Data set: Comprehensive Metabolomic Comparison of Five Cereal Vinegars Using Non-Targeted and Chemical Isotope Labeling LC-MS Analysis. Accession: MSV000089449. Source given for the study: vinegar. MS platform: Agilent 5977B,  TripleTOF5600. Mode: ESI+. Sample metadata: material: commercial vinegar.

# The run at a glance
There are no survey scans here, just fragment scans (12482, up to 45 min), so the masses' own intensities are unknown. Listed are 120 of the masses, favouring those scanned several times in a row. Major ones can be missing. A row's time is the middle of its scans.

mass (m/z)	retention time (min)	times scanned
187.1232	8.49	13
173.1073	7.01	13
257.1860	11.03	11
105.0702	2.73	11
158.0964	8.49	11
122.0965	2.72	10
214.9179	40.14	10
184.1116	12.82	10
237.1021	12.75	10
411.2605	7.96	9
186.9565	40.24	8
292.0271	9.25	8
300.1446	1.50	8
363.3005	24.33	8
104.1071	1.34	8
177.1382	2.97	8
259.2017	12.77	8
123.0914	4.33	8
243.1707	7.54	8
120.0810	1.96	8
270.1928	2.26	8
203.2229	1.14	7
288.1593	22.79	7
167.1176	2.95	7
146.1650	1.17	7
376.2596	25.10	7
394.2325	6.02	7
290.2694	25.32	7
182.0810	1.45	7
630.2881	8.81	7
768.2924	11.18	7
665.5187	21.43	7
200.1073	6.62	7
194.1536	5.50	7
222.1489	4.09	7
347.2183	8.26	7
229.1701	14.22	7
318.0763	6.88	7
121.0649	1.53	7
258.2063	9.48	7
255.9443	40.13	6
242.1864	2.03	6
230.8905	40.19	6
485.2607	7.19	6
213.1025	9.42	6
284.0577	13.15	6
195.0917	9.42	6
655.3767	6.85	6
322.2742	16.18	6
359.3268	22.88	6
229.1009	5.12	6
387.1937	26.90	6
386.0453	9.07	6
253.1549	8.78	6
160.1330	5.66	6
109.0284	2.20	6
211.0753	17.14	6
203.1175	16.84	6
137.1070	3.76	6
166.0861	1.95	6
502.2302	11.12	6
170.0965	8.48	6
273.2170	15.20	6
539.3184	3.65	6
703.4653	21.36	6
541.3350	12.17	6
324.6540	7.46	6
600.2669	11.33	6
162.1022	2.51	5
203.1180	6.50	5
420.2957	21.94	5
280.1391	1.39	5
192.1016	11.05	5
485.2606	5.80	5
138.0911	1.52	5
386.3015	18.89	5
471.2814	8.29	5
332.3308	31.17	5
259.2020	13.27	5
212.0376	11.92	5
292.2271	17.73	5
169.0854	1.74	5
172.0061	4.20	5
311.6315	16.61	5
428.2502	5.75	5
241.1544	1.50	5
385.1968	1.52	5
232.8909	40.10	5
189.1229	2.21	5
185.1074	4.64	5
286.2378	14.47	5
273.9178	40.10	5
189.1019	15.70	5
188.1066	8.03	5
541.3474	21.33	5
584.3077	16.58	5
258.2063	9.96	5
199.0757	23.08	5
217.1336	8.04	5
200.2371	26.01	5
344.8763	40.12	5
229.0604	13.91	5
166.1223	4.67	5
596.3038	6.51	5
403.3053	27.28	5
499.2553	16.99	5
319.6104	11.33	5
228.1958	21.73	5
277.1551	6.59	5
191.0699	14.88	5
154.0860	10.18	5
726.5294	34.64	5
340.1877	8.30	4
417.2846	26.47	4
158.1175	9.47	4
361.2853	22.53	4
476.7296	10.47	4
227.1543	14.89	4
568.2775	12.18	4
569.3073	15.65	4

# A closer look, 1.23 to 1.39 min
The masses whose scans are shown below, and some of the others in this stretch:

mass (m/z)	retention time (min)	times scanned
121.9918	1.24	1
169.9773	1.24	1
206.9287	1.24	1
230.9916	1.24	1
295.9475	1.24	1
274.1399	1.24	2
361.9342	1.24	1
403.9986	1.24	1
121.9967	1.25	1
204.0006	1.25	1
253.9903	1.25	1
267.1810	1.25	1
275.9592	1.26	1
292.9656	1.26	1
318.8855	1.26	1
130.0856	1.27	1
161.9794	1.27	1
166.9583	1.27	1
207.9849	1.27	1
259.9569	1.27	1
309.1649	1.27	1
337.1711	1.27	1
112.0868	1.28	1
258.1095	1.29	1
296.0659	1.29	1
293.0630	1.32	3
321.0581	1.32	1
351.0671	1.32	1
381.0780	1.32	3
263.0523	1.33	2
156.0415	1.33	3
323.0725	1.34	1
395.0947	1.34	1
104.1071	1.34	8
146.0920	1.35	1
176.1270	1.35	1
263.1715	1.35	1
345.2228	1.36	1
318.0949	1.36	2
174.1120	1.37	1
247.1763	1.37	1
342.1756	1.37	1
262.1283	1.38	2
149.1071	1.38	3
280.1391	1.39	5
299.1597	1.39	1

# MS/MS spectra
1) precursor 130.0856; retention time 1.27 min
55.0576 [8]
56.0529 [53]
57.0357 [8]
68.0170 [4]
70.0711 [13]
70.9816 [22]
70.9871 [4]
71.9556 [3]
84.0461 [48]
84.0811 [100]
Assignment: Ion formula C6H12NO2+; adduct and structure open. A better scan would help confirm this. Some main peaks are unassigned, so the spectrum may be mixed.

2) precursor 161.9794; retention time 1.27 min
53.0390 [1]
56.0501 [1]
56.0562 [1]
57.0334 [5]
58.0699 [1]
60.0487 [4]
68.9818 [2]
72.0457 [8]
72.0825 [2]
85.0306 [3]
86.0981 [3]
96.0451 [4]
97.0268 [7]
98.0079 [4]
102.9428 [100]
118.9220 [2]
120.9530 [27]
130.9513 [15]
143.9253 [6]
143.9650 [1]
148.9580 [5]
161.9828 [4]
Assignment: Reads as inorganic or metal-containing ion.

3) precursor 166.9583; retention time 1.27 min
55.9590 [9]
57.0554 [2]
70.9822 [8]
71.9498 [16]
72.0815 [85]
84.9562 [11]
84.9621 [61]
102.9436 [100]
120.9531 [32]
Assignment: Reads as inorganic or metal-containing ion.

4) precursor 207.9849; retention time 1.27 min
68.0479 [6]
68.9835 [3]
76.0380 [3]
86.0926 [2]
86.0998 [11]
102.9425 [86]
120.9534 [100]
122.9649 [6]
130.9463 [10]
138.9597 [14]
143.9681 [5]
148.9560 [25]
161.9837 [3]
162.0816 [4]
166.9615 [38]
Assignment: Reads as inorganic or metal-containing ion.

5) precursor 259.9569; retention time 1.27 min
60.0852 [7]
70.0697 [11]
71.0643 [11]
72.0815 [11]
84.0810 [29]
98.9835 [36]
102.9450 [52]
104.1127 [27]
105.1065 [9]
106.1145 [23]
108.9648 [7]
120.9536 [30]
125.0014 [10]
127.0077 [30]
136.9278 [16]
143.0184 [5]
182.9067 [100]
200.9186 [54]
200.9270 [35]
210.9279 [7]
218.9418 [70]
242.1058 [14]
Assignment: Formula: undetermined. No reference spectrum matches.

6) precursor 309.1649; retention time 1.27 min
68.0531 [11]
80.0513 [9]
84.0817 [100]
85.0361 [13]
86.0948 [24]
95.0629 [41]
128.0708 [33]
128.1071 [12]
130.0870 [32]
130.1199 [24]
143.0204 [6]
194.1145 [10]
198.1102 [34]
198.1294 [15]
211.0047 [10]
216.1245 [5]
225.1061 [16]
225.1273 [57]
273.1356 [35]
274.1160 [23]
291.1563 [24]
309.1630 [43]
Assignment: Ion C12H25N2O7+, likely [M+H]+ of C12H24N2O7; structure open.

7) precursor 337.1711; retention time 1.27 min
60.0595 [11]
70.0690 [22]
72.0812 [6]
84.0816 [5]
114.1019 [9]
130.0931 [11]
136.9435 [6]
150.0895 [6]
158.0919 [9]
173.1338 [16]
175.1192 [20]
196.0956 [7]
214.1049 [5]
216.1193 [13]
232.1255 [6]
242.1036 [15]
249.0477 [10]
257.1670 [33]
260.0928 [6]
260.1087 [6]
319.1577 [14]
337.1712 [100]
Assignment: Ion formula C12H25N4O7+; adduct and structure open. A better scan would help confirm this.

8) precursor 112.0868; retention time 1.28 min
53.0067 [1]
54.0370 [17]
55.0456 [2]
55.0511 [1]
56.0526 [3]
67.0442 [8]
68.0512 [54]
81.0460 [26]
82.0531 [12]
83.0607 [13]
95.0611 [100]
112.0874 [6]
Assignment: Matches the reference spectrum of Histamine. Formula C5H9N3, ion [M+H]+, structure NCCc1c[nH]cn1. A positional isomer or stereoisomer could give the same spectrum.
Peak formulas, by exact mass:
- 81.0460: C4H5N2+ (loss of CH5N)
- 83.0607: C4H7N2+ (loss of CH3N)
- 95.0611: C5H7N2+ (loss of NH3)
- 112.0874: C5H10N3+ precursor

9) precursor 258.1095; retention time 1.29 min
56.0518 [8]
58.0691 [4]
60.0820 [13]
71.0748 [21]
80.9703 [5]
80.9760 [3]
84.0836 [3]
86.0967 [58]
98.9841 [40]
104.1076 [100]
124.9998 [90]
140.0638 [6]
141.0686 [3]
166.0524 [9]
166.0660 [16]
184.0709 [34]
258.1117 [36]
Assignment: [M+H]+, C8H20NO6P, OCC(O)COP(=O)([O-])OCC[N+](C)(C)C, Glycero-3-phosphocholine [level 2] Could also be LPE O-3:0 (CCCOCC(O)COP(=O)(O)OCCN).
Peak formulas, by exact mass:
- 60.0820: C3H10N+ (loss of C5H11O6P)
- 86.0967: C5H12N+ (loss of C3H9O6P)
- 98.9841: H4O4P+ (loss of C8H17NO2)
- 104.1076: C5H14NO+ (loss of C3H7O5P)
- 124.9998: C2H6O4P+ (loss of C6H15NO2)
- 258.1117: C8H21NO6P+ precursor

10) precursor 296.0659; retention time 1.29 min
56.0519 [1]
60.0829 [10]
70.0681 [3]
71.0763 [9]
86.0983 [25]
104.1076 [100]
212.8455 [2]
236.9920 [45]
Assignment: Comes out with scan 9, and together they fit one molecule, C8H20NO6P, as [M+H]+ there and [M+K]+ here. [M+K]+ of C8H20NO6P: Glycero-3-phosphocholine, C[N+](C)(C)CCOP(=O)([O-])OCC(O)CO. Class: Glycerophospholipids.
Peak formulas, by exact mass:
- 104.1076: C5H14NO+ choline
- 236.9920: C5H11KO6P+ (piece *CCOP(=O)([O-])OCC(O)CO)
Chance of each structure for C8H20NO6P [M+K]+:
- Glycero-3-phosphocholine, C[N+](C)(C)CCOP(=O)([O-])OCC(O)CO (0.94)
- none of these (0.06)

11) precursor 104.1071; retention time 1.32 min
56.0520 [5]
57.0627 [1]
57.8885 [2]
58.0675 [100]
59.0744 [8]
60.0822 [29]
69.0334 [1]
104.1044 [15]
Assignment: Ion formula probably C5H14NO+. A better scan would help confirm this. Some main peaks are unassigned, so the spectrum may be mixed.

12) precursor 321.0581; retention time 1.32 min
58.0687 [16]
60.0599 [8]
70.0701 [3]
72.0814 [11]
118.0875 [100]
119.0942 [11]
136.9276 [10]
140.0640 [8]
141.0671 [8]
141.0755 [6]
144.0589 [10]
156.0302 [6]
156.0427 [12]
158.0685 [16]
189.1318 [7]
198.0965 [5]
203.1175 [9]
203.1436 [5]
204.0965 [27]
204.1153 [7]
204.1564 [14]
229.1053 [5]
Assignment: Fragments with one fitting formula: 118.0875 C5H12NO2+, 72.0814 C4H10N+. Formula: undetermined. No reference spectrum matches.

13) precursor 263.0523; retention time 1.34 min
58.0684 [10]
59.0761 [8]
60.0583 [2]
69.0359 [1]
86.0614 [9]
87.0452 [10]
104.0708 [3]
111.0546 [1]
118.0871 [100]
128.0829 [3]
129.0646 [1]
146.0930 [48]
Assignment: Fragments with one fitting formula: 87.0452 C4H7O2+. Formula candidates: C9H15N2O3S2+, score 0.15. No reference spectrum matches.

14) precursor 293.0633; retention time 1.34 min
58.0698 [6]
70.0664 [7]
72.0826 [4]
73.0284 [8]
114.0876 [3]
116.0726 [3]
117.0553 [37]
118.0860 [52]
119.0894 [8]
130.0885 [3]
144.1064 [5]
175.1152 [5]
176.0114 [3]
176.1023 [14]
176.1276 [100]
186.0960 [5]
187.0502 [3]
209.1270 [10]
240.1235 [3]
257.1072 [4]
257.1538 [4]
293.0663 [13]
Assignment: Fragments with one fitting formula: 118.0860 C5H12NO2+, 117.0553 C5H9O3+, 73.0284 C3H5O2+, 70.0664 C4H8N+. Formula: undetermined. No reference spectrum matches.

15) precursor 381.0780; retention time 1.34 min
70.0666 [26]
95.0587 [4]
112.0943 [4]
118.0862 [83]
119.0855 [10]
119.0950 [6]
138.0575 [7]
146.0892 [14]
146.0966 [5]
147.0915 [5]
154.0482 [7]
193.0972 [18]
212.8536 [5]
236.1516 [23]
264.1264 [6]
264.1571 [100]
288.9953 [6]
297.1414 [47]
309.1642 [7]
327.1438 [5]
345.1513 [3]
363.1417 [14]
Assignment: Fragments with one fitting formula: 119.0855 C9H11+, 118.0862 C5H12NO2+. Formula: undetermined. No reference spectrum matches.

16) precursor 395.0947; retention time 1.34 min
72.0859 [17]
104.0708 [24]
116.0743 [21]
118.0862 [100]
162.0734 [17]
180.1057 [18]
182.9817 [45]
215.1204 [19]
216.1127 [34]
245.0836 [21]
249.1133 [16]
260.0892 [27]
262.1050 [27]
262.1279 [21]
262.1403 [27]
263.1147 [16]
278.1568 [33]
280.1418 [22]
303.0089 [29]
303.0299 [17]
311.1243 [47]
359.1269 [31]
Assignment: Fragments with one fitting formula: 118.0862 C5H12NO2+, 104.0708 C4H10NO2+. Formula: undetermined. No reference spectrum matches.

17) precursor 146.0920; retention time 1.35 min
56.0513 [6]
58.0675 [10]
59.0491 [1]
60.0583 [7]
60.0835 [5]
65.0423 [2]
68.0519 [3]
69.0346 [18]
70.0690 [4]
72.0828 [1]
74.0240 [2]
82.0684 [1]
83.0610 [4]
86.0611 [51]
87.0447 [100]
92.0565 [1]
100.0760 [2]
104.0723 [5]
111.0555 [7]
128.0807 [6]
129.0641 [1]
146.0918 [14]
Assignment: [M+H]+, C5H11N3O2, N=C(N)NCCCC(=O)O, 4-guanidinobutanoic acid [level 2].
Peak formulas, by exact mass:
- 69.0346: C4H5O+ (loss of CH7N3O)
- 83.0610: C4H7N2+ (loss of CH5NO2)
- 86.0611: C4H8NO+ (loss of CH4N2O)
- 87.0447: C4H7O2+ (piece *CCCC(=O)O)
- 111.0555: C5H7N2O+ (loss of H2O + NH3)
- 146.0918: C5H12N3O2+ precursor

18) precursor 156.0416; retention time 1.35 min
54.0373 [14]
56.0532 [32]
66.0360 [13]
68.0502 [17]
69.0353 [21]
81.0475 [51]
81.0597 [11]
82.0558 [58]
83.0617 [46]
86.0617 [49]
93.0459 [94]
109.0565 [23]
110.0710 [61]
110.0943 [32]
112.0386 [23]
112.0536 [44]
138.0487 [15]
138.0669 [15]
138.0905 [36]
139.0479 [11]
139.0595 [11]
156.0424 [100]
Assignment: Fragments with one fitting formula: 68.0502 C4H6N+. Formula: undetermined. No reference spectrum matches.

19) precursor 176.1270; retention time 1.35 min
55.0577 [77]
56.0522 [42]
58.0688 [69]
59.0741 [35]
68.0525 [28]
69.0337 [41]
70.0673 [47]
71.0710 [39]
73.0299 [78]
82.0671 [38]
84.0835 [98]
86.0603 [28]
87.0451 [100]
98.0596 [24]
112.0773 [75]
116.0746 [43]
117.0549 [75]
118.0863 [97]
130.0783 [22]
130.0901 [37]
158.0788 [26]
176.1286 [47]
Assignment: Ion C8H18NO3+, likely [M+H]+ of C8H17NO3; structure open. Some main peaks are unassigned, so the spectrum may be mixed.

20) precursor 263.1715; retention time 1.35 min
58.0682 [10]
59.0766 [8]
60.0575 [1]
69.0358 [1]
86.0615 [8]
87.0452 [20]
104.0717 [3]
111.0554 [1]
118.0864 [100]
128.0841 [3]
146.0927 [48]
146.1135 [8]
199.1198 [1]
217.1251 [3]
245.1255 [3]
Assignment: Fragments with one fitting formula: 118.0864 C5H12NO2+. Formula candidates: C10H23N4O4+, score 0.20. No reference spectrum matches.

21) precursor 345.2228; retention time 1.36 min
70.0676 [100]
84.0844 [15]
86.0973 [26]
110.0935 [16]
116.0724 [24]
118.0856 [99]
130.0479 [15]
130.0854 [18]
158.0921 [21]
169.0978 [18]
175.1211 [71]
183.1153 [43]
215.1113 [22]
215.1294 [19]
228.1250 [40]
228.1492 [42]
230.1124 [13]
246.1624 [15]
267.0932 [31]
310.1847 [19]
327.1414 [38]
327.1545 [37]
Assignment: Fragments with one fitting formula: 118.0856 C5H12NO2+, 86.0973 C5H12N+. Possible markers: 86.0973 (leucine or isoleucine immonium). Formula: undetermined. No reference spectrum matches.

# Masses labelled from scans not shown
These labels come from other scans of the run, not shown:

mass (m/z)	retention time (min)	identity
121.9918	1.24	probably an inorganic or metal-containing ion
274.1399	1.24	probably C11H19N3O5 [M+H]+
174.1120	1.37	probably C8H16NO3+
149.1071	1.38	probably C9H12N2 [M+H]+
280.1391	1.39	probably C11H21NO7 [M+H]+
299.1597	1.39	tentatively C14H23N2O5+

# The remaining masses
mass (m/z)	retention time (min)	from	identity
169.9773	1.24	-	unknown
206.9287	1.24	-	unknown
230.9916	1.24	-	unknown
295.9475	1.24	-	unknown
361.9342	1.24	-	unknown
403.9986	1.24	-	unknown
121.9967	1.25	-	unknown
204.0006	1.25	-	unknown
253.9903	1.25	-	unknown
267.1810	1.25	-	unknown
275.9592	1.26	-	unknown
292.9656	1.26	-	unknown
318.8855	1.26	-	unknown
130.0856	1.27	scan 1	probably C6H12NO2+ (the spectrum may be mixed)
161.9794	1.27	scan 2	probably an inorganic or metal-containing ion
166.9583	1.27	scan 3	probably an inorganic or metal-containing ion
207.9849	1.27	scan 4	probably an inorganic or metal-containing ion
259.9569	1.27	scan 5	unknown
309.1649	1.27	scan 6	probably C12H24N2O7 [M+H]+
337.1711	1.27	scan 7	probably C12H25N4O7+
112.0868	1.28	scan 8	putatively Histamine, C5H9N3 [M+H]+
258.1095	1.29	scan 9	putatively Glycero-3-phosphocholine or an isomer, C8H20NO6P [M+H]+
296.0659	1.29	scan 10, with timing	probably [M+K]+ of the molecule that gives 258.1095 (putatively Glycero-3-phosphocholine or an isomer)
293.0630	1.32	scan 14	unknown
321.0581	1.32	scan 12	unknown
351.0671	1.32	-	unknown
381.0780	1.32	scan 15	unknown
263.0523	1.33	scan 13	unknown
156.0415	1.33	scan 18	unknown
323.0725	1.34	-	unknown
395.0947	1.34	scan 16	unknown
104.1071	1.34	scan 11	tentatively C5H14NO+ (the spectrum may be mixed)
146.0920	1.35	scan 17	putatively 4-guanidinobutanoic acid, C5H11N3O2 [M+H]+
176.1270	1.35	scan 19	probably C8H17NO3 [M+H]+ (the spectrum may be mixed)
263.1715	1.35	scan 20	unknown
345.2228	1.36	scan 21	unknown
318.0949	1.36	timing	probably [M+K]+ of the molecule that gives 280.1391 (C11H21NO7)
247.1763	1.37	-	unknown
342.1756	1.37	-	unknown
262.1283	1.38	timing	probably [M+H-H2O]+ of the molecule that gives 280.1391 (C11H21NO7)

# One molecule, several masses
- At 1.29 min, 2 masses probably come from one molecule, putatively Glycero-3-phosphocholine or an isomer (C8H20NO6P): 258.1095 [M+H]+ and 296.0659 [M+K]+.
- At 1.39 min, 3 masses probably come from one molecule, C11H21NO7: 280.1391 [M+H]+, 318.0949 [M+K]+ and 262.1283 [M+H-H2O]+.